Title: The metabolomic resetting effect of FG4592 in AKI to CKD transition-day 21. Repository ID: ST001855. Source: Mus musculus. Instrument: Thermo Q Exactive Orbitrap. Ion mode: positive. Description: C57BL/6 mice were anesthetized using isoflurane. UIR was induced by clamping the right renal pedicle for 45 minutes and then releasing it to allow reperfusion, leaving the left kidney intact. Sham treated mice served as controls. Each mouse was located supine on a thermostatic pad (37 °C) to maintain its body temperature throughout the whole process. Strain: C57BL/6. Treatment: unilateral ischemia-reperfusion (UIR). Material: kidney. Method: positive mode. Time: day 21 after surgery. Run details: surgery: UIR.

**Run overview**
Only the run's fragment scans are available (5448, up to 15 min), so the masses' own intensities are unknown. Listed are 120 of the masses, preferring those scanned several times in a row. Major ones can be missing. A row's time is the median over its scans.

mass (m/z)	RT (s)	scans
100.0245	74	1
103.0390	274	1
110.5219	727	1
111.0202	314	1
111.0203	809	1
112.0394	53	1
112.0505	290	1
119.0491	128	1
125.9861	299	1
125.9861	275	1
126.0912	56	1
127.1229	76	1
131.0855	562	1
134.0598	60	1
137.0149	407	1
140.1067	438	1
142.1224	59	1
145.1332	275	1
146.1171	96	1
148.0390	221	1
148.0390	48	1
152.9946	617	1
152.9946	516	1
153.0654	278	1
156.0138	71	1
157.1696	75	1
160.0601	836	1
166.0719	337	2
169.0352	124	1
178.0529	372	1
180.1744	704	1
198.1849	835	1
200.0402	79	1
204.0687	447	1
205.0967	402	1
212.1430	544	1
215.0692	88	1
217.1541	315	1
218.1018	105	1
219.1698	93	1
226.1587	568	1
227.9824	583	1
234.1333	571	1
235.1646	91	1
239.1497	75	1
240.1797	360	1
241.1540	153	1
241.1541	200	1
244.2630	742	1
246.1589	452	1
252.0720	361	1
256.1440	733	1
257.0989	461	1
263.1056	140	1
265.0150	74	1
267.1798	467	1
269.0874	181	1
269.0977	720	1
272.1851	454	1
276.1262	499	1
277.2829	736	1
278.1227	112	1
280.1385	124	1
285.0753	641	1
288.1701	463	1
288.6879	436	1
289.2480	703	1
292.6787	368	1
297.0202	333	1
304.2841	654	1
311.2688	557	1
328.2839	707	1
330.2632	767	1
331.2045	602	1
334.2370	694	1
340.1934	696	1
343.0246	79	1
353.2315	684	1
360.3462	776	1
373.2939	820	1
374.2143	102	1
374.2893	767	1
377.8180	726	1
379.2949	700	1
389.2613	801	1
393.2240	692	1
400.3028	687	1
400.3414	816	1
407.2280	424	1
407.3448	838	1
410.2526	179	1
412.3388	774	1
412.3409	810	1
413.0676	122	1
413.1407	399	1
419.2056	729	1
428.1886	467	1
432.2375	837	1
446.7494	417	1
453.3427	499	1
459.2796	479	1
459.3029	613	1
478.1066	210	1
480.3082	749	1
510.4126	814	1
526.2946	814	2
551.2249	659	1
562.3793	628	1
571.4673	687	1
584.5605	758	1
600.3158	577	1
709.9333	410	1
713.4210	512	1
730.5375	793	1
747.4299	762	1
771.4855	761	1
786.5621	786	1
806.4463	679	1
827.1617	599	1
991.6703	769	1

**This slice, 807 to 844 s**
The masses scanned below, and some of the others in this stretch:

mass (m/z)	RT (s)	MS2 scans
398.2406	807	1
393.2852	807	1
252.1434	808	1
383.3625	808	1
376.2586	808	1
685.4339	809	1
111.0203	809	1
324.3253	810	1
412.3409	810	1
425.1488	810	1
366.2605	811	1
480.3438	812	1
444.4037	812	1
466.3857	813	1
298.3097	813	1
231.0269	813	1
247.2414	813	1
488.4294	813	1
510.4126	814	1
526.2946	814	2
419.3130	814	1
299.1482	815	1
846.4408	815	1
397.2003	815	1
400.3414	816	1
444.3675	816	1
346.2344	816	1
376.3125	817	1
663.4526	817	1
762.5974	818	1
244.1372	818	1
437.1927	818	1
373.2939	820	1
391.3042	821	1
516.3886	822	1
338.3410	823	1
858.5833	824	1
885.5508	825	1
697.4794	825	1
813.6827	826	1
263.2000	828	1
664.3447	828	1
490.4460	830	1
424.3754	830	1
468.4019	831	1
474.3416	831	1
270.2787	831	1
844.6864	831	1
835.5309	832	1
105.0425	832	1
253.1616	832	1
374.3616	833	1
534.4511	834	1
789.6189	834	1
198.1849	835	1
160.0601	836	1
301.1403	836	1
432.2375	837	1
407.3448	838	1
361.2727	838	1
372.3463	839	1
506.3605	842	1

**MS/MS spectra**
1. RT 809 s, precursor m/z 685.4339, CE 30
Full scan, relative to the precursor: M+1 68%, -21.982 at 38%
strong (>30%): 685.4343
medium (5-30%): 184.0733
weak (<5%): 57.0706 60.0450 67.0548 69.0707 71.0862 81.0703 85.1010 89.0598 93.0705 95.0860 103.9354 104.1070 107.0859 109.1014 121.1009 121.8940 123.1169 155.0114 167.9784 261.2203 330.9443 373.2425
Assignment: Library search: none. No confident formula. Low-mass fragments fit 123.1169 C9H15+, 121.1009 C9H13+, 109.1014 C8H13+, 107.0859 C8H11+, 104.1070 C5H14NO+, 95.0860 C7H11+, 93.0705 C7H9+, 89.0598 C4H9O2+, 85.1010 C6H13+, 81.0703 C6H9+, 71.0862 C5H11+, 67.0548 C5H7+, 60.0450 C2H6NO+, 57.0706 C4H9+.

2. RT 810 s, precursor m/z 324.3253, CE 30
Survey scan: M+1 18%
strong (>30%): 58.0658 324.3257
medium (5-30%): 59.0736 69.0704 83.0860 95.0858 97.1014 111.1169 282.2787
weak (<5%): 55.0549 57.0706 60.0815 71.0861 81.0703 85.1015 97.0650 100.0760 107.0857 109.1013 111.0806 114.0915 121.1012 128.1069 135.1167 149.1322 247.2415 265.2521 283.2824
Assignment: Best ion formula, uncertain: C21H42NO+. Estimated probability 0.63.
Assigned peaks: 324.3257 C21H42NO+ precursor; 282.2787 C18H36NO+ (C3H6 lost); 265.2521 C18H33O+ (C3H9N lost); 247.2415 C18H31+; 149.1322 C11H17+; 135.1167 C10H15+; 128.1069 C7H14NO+ (C14H28 lost); 121.1012 C9H13+; 114.0915 C6H12NO+; 111.1169 C8H15+; 111.0806 C7H11O+; 109.1013 C8H13+; 107.0857 C8H11+; 100.0760 C5H10NO+; 97.1014 C7H13+; 97.0650 C6H9O+; 95.0858 C7H11+; 85.1015 C6H13+; 83.0860 C6H11+; 81.0703 C6H9+; 71.0861 C5H11+; 69.0704 C5H9+; 60.0815 C3H10N+; 58.0658 C3H8N+; 57.0706 C4H9+; 55.0549 C4H7+

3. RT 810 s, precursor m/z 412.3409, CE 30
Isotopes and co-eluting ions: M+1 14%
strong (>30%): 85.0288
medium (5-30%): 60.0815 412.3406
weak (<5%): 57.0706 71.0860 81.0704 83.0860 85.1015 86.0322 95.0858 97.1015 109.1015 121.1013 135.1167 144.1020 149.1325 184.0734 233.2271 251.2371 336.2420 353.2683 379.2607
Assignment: CAR 17:1, C24H45NO4, [M+H]+; acylcarnitine by its class-specific fragments.
Assigned peaks: 412.3406 C24H46NO4+ precursor; 144.1020 C7H14NO2+; 85.0288 C4H5O2+; 60.0815 C3H10N+

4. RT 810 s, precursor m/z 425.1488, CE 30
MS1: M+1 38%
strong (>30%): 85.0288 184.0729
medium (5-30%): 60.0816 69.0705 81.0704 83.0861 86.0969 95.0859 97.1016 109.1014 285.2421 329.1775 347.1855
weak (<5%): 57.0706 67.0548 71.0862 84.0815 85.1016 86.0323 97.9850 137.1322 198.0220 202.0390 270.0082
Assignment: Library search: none. Tentative formulas, best first: C26H21N2O4+ 0.50; C18H25N4O6S+ 0.08. Low-mass fragments fit 109.1014 C8H13+, 97.1016 C7H13+, 95.0859 C7H11+, 86.0969 C5H12N+, 85.0288 C4H5O2+, 83.0861 C6H11+, 81.0704 C6H9+, 69.0705 C5H9+. Commonly read as 85.0288 (the acylcarnitine marker), though other structures fit.

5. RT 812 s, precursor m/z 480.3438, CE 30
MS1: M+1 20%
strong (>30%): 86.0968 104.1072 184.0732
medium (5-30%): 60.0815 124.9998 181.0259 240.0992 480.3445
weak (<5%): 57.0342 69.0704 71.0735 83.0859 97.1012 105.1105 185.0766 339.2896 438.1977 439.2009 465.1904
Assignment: The ion is C24H51NO6P+. Estimated probability 1.00. Likely class: Glycerophospholipids.
Assigned peaks: 480.3445 C24H51NO6P+ precursor; 240.0992 C8H19NO5P+; 184.0732 C5H15NO4P+; 181.0259 C5H10O5P+; 124.9998 C2H6O4P+; 104.1072 C5H14NO+; 86.0968 C5H12N+; 60.0815 C3H10N+

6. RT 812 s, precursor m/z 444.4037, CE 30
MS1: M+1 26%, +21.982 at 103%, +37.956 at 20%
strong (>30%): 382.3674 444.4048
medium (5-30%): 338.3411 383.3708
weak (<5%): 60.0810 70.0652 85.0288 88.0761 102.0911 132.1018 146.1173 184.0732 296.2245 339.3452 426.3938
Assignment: The ion is C26H54NO4+. Estimated probability 0.99.
Assigned peaks: 444.4048 C26H54NO4+ precursor; 426.3938 C26H52NO3+ (H2O lost); 382.3674 C24H48NO2+ (C2H6O2 lost); 338.3411 C22H44NO+ (C4H10O3 lost); 132.1018 C6H14NO2+; 88.0761 C4H10NO+; 85.0288 C4H5O2+
Chance of each structure for C26H53NO4 [M+H]+: 16% CCCCCCCCC=CCCCCCCCCN(CCOCCO)CCOCCO; 84% none of these

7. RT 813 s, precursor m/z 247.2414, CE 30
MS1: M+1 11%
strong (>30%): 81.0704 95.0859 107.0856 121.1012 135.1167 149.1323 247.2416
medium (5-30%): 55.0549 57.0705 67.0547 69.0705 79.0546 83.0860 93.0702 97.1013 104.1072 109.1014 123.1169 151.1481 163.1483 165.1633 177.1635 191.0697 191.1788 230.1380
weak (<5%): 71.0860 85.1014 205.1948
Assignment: The ion is C18H31+. Estimated probability 1.00.
Assigned peaks: 247.2416 C18H31+ precursor; 205.1948 C15H25+ (C3H6 lost); 191.1788 C14H23+ (C4H8 lost); 177.1635 C13H21+ (C5H10 lost); 165.1633 C12H21+ (C6H10 lost); 163.1483 C12H19+ (C6H12 lost); 151.1481 C11H19+ (C7H12 lost); 149.1323 C11H17+ (C7H14 lost); 135.1167 C10H15+ (C8H16 lost); 123.1169 C9H15+ (C9H16 lost); 121.1012 C9H13+ (C9H18 lost); 109.1014 C8H13+ (C10H18 lost); 107.0856 C8H11+ (C10H20 lost); 97.1013 C7H13+ (C11H18 lost); 95.0859 C7H11+ (C11H20 lost); 93.0702 C7H9+ (C11H22 lost); 85.1014 C6H13+ (C12H18 lost); 83.0860 C6H11+ (C12H20 lost); 81.0704 C6H9+ (C12H22 lost); 79.0546 C6H7+ (C12H24 lost); 71.0860 C5H11+ (C13H20 lost); 69.0705 C5H9+ (C13H22 lost); 67.0547 C5H7+ (C13H24 lost); 57.0705 C4H9+ (C14H22 lost); 55.0549 C4H7+ (C14H24 lost)

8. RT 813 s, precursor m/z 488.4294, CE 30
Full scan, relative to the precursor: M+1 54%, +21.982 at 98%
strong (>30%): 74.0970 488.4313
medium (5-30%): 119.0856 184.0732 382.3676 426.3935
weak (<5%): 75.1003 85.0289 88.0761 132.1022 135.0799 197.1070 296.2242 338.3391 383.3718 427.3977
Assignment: Formula only (level 4): ion C28H58NO5+; adduct uncertain.
Assigned peaks: 488.4313 C28H58NO5+ precursor; 426.3935 C26H52NO3+ (C2H6O2 lost); 382.3676 C24H48NO2+ (C4H10O3 lost); 119.0856 C9H11+

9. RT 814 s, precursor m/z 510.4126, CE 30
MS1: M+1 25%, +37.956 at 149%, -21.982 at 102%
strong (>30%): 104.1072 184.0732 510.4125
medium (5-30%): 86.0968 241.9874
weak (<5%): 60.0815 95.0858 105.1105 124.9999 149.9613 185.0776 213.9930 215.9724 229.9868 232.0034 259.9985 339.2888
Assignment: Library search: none. Tentative formulas, best first: C28H57NNaO5+ 0.08. Low-mass fragments fit 104.1072 C5H14NO+, 86.0968 C5H12N+. Commonly read as 104.1072 (choline), though other structures fit.

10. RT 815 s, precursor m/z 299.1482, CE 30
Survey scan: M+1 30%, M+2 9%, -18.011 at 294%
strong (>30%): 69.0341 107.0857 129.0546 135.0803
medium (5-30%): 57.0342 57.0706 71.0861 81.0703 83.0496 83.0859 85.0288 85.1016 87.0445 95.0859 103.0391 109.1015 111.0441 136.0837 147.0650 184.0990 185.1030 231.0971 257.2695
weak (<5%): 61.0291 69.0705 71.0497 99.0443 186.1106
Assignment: C15H23O6+; most likely C15H22O6 as [M+H]+. No structure assigned. Estimated probability 0.95.
Assigned peaks: 147.0650 C6H11O4+ (C9H12O2 lost); 135.0803 C9H11O+ (C6H12O5 lost); 129.0546 C6H9O3+ (C9H14O3 lost); 111.0441 C6H7O2+ (C9H16O4 lost); 109.1015 C8H13+ (C7H10O6 lost); 107.0857 C8H11+ (C7H12O6 lost); 103.0391 C4H7O3+ (C11H16O3 lost); 99.0443 C5H7O2+; 95.0859 C7H11+; 87.0445 C4H7O2+; 85.1016 C6H13+; 85.0288 C4H5O2+; 83.0859 C6H11+; 83.0496 C5H7O+; 81.0703 C6H9+; 71.0861 C5H11+; 71.0497 C4H7O+; 69.0705 C5H9+; 69.0341 C4H5O+; 61.0291 C2H5O2+; 57.0706 C4H9+; 57.0342 C3H5O+
Chance of each structure for C15H22O6 [M+H]+: 14% Cc1ccc(C2OCC(O)C(C(O)C(O)CO)O2)cc1C; 11% Cc1ccc(C2OC(CO)C(O)C(C(O)CO)O2)cc1C; 5% Cc1ccc(C2OCC(O)C(C(O)C(O)CO)O2)c(C)c1; 70% none of these

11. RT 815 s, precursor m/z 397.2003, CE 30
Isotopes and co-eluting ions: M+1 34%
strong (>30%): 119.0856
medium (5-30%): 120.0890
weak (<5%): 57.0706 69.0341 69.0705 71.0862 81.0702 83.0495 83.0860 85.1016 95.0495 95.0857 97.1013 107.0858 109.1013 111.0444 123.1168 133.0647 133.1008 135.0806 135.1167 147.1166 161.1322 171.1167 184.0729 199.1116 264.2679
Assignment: The ion is C24H29O5+. Estimated probability 0.96.
Assigned peaks: 119.0856 C9H11+
Chance of each structure for C24H30O6 [M+H-H2O]+: 21% Dimethyldibenzylidene sorbitol, Cc1ccc(C2OC3COC(c4ccc(C)c(C)c4)OC3C(C(O)CO)O2)cc1C; 7% Cc1ccc(C)c(C2OC3COC(c4cc(C)ccc4C)OC3C(C(O)CO)O2)c1; 72% none of these

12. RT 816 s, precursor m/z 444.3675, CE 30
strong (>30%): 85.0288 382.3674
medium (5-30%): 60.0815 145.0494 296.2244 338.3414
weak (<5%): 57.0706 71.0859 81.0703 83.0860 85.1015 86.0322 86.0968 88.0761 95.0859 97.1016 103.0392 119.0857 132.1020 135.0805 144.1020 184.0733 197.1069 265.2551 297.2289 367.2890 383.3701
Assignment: Probably CAR 18:0;O, C25H49NO5, as [M+H]+. Estimated probability 0.81. The spectrum may be mixed.
Assigned peaks: 382.3674 C24H48NO2+ (CH2O3 lost); 338.3414 C22H44NO+ (C3H6O4 lost); 145.0494 C6H9O4+; 103.0392 C4H7O3+; 85.0288 C4H5O2+; 60.0815 C3H10N+

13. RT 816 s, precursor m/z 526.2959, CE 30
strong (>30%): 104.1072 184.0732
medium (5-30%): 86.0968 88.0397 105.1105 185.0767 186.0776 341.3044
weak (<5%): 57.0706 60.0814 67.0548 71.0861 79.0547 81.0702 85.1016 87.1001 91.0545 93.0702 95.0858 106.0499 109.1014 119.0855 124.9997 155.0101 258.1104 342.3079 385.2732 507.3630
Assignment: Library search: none. No confident formula. Low-mass fragments fit 104.1072 C5H14NO+, 88.0397 C3H6NO2+, 86.0968 C5H12N+. Commonly read as 104.1072 (choline), though other structures fit. The spectrum may be mixed.

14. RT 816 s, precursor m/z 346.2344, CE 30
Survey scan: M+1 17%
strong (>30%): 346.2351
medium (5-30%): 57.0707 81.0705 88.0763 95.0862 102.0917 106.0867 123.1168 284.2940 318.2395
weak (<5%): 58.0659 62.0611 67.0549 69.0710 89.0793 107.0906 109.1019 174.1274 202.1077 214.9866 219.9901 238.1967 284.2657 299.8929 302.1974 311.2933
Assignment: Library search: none. No confident formula. Neutral losses: CO to 318.2395. Low-mass fragments fit 123.1168 C9H15+, 109.1019 C8H13+, 106.0867 C4H12NO2+, 102.0917 C5H12NO+, 95.0862 C7H11+, 88.0763 C4H10NO+, 81.0705 C6H9+, 67.0549 C5H7+.

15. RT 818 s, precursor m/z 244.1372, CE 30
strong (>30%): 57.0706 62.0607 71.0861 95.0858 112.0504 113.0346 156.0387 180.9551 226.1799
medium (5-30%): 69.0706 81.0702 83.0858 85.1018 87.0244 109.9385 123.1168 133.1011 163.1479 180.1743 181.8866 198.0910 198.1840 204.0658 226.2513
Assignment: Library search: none. No confident formula. Low-mass fragments fit 163.1479 C12H19+, 123.1168 C9H15+, 95.0858 C7H11+, 85.1018 C6H13+, 83.0858 C6H11+, 81.0702 C6H9+, 71.0861 C5H11+, 69.0706 C5H9+, 62.0607 C2H8NO+, 57.0706 C4H9+.

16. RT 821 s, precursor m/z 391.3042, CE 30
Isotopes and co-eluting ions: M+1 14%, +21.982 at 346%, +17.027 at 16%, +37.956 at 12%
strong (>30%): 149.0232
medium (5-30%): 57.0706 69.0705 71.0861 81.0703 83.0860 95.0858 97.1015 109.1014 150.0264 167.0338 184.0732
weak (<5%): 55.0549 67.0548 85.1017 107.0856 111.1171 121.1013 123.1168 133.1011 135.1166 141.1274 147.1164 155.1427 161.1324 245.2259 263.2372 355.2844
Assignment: C21H43O6+; most likely C21H42O6 as [M+H]+. No structure assigned.

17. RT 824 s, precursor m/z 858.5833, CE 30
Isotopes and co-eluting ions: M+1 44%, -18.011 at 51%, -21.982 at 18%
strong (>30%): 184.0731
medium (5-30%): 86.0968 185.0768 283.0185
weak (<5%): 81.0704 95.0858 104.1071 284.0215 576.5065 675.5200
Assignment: Best ion formula, uncertain: C46H85NO11P+. Estimated probability 0.80. Likely class: Glycerophospholipids.
Assigned peaks: 184.0731 C5H15NO4P+; 86.0968 C5H12N+

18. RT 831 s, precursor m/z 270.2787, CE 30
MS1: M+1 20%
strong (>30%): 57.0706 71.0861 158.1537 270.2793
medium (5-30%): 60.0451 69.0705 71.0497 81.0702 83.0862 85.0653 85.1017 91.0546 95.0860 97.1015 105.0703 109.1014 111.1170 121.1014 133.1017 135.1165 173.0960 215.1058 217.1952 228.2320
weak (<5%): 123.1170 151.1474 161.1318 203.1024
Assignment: Best ion formula, uncertain: C17H36NO+. Estimated probability 0.83.
Assigned peaks: 270.2793 C17H36NO+ precursor; 228.2320 C14H30NO+ (C3H6 lost); 158.1537 C9H20NO+ (C8H16 lost); 135.1165 C10H15+; 123.1170 C9H15+; 121.1014 C9H13+; 111.1170 C8H15+ (C9H21NO lost); 109.1014 C8H13+; 97.1015 C7H13+ (C10H23NO lost); 95.0860 C7H11+; 85.1017 C6H13+ (C11H23NO lost); 85.0653 C5H9O+ (C12H27N lost); 83.0862 C6H11+ (C11H25NO lost); 81.0702 C6H9+; 71.0861 C5H11+ (C12H25NO lost); 71.0497 C4H7O+ (C13H29N lost); 69.0705 C5H9+; 60.0451 C2H6NO+; 57.0706 C4H9+

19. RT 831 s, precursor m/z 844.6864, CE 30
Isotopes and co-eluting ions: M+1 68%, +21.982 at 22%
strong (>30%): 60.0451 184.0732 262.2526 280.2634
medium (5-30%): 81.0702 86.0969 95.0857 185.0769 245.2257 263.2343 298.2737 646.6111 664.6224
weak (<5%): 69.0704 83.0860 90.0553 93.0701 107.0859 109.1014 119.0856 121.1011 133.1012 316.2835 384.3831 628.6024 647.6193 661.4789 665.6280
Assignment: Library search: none. No confident formula. Low-mass fragments fit 95.0857 C7H11+, 86.0969 C5H12N+, 81.0702 C6H9+, 60.0451 C2H6NO+.

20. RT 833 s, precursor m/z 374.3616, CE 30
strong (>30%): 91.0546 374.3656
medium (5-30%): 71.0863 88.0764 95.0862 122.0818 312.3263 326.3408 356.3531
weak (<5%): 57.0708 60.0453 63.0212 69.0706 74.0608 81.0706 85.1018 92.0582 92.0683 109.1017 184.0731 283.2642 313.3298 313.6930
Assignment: Best ion formula, uncertain: C22H48NO3+. Estimated probability 0.51. The spectrum may be mixed.
Assigned peaks: 374.3656 C22H48NO3+ precursor; 356.3531 C22H46NO2+ (H2O lost); 312.3263 C20H42NO+ (C2H6O2 lost); 122.0818 C4H12NO3+; 95.0862 C7H11+; 91.0546 C7H7+; 88.0764 C4H10NO+; 71.0863 C5H11+; 57.0708 C4H9+

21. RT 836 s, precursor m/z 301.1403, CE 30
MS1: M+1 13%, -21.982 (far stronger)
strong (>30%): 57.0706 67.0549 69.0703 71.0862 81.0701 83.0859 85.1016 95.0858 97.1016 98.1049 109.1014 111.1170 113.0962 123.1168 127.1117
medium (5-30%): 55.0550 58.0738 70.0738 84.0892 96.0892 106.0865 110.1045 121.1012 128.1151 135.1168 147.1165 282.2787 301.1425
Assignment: Best ion formula, uncertain: C16H22NaO4+. Estimated probability 0.59.
Assigned peaks: 301.1425 C16H22NaO4+ precursor; 147.1165 C11H15+ (C5H7NaO4 lost); 135.1168 C10H15+ (C6H7NaO4 lost); 127.1117 C8H15O+ (C8H7NaO3 lost); 123.1168 C9H15+ (C7H7NaO4 lost); 121.1012 C9H13+ (C7H9NaO4 lost); 113.0962 C7H13O+ (C9H9NaO3 lost); 111.1170 C8H15+ (C8H7NaO4 lost); 109.1014 C8H13+ (C8H9NaO4 lost); 97.1016 C7H13+; 95.0858 C7H11+; 85.1016 C6H13+; 83.0859 C6H11+; 81.0701 C6H9+; 71.0862 C5H11+; 69.0703 C5H9+; 67.0549 C5H7+; 57.0706 C4H9+; 55.0550 C4H7+

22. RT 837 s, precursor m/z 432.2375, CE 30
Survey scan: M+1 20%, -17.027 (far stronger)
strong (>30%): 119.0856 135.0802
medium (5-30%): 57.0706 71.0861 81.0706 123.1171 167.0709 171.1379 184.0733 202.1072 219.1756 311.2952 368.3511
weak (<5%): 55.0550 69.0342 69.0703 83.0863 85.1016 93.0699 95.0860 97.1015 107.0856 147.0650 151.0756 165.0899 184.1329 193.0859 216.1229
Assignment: Best ion formula, uncertain: C24H34NO6+. Estimated probability 0.83.
Assigned peaks: 219.1756 C15H23O+; 216.1229 C10H18NO4+; 202.1072 C9H16NO4+; 171.1379 C10H19O2+; 167.0709 C9H11O3+; 151.0756 C9H11O2+; 135.0802 C9H11O+; 123.1171 C9H15+; 119.0856 C9H11+; 107.0856 C8H11+; 95.0860 C7H11+; 93.0699 C7H9+; 83.0863 C6H11+; 81.0706 C6H9+; 71.0861 C5H11+; 57.0706 C4H9+

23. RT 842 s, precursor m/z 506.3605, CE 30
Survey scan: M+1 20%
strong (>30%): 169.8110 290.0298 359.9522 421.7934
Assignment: The ion is C26H53NO6P+. This scan alone may not settle the call. Some main peaks are unassigned, so the spectrum may be mixed.

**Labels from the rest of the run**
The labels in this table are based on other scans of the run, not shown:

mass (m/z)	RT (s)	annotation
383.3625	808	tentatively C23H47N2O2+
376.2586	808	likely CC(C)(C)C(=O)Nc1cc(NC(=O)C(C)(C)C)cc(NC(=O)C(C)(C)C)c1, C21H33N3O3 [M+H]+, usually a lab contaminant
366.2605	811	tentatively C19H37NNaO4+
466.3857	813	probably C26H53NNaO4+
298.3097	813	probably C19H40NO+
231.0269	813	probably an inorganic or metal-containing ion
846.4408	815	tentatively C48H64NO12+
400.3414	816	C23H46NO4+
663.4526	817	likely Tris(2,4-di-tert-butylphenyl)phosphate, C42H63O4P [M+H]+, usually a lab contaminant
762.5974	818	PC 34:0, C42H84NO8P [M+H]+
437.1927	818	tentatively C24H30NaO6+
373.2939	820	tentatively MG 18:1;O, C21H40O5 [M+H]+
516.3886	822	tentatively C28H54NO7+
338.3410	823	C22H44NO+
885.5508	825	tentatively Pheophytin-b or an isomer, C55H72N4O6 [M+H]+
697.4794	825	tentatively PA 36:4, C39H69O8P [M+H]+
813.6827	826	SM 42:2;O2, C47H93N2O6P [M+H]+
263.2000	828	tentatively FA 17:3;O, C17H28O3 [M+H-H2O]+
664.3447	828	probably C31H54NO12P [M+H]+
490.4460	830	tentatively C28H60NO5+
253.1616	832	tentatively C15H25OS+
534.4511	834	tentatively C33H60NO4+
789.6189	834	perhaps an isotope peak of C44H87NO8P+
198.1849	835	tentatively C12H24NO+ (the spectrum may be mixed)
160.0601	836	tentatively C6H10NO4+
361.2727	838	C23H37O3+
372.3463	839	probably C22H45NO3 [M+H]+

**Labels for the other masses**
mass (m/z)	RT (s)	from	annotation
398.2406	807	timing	probably [M+Na]+ of the molecule that gives 376.2586 (C21H33N3O3), usually a lab contaminant
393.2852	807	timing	probably [M+NH4]+ of the molecule that gives 376.2586 (C21H33N3O3), usually a lab contaminant
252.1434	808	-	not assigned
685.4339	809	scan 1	not assigned
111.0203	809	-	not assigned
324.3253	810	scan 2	tentatively C21H42NO+
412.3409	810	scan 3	CAR 17:1, C24H45NO4 [M+H]+
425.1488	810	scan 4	not assigned
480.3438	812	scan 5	C24H51NO6P+
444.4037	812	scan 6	C26H54NO4+
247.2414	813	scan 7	C18H31+
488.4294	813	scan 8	C28H58NO5+
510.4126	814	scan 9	not assigned
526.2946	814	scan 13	not assigned
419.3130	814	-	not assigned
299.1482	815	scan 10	probably C15H22O6 [M+H]+
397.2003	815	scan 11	C24H29O5+
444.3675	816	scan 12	likely CAR 18:0;O, C25H49NO5 [M+H]+ (the spectrum may be mixed)
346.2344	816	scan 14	not assigned
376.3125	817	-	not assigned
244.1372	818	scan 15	not assigned
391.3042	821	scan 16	probably C21H42O6 [M+H]+
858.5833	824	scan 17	tentatively C46H85NO11P+
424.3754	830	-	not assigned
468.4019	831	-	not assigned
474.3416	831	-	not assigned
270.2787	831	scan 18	tentatively C17H36NO+
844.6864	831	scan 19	not assigned
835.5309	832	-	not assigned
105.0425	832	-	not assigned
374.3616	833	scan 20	tentatively C22H48NO3+ (the spectrum may be mixed)
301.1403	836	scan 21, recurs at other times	tentatively C16H22NaO4+ (perhaps background, or a peak's tail)
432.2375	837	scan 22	tentatively C24H34NO6+
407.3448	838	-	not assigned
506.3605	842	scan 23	probably C26H53NO6P+ (the spectrum may be mixed)

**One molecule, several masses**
- At 808 s, 3 masses probably come from one molecule, likely CC(C)(C)C(=O)Nc1cc(NC(=O)C(C)(C)C)cc(NC(=O)C(C)(C)C)c1 (C21H33N3O3), usually a lab contaminant: 376.2586 [M+H]+, 398.2406 [M+Na]+ and 393.2852 [M+NH4]+.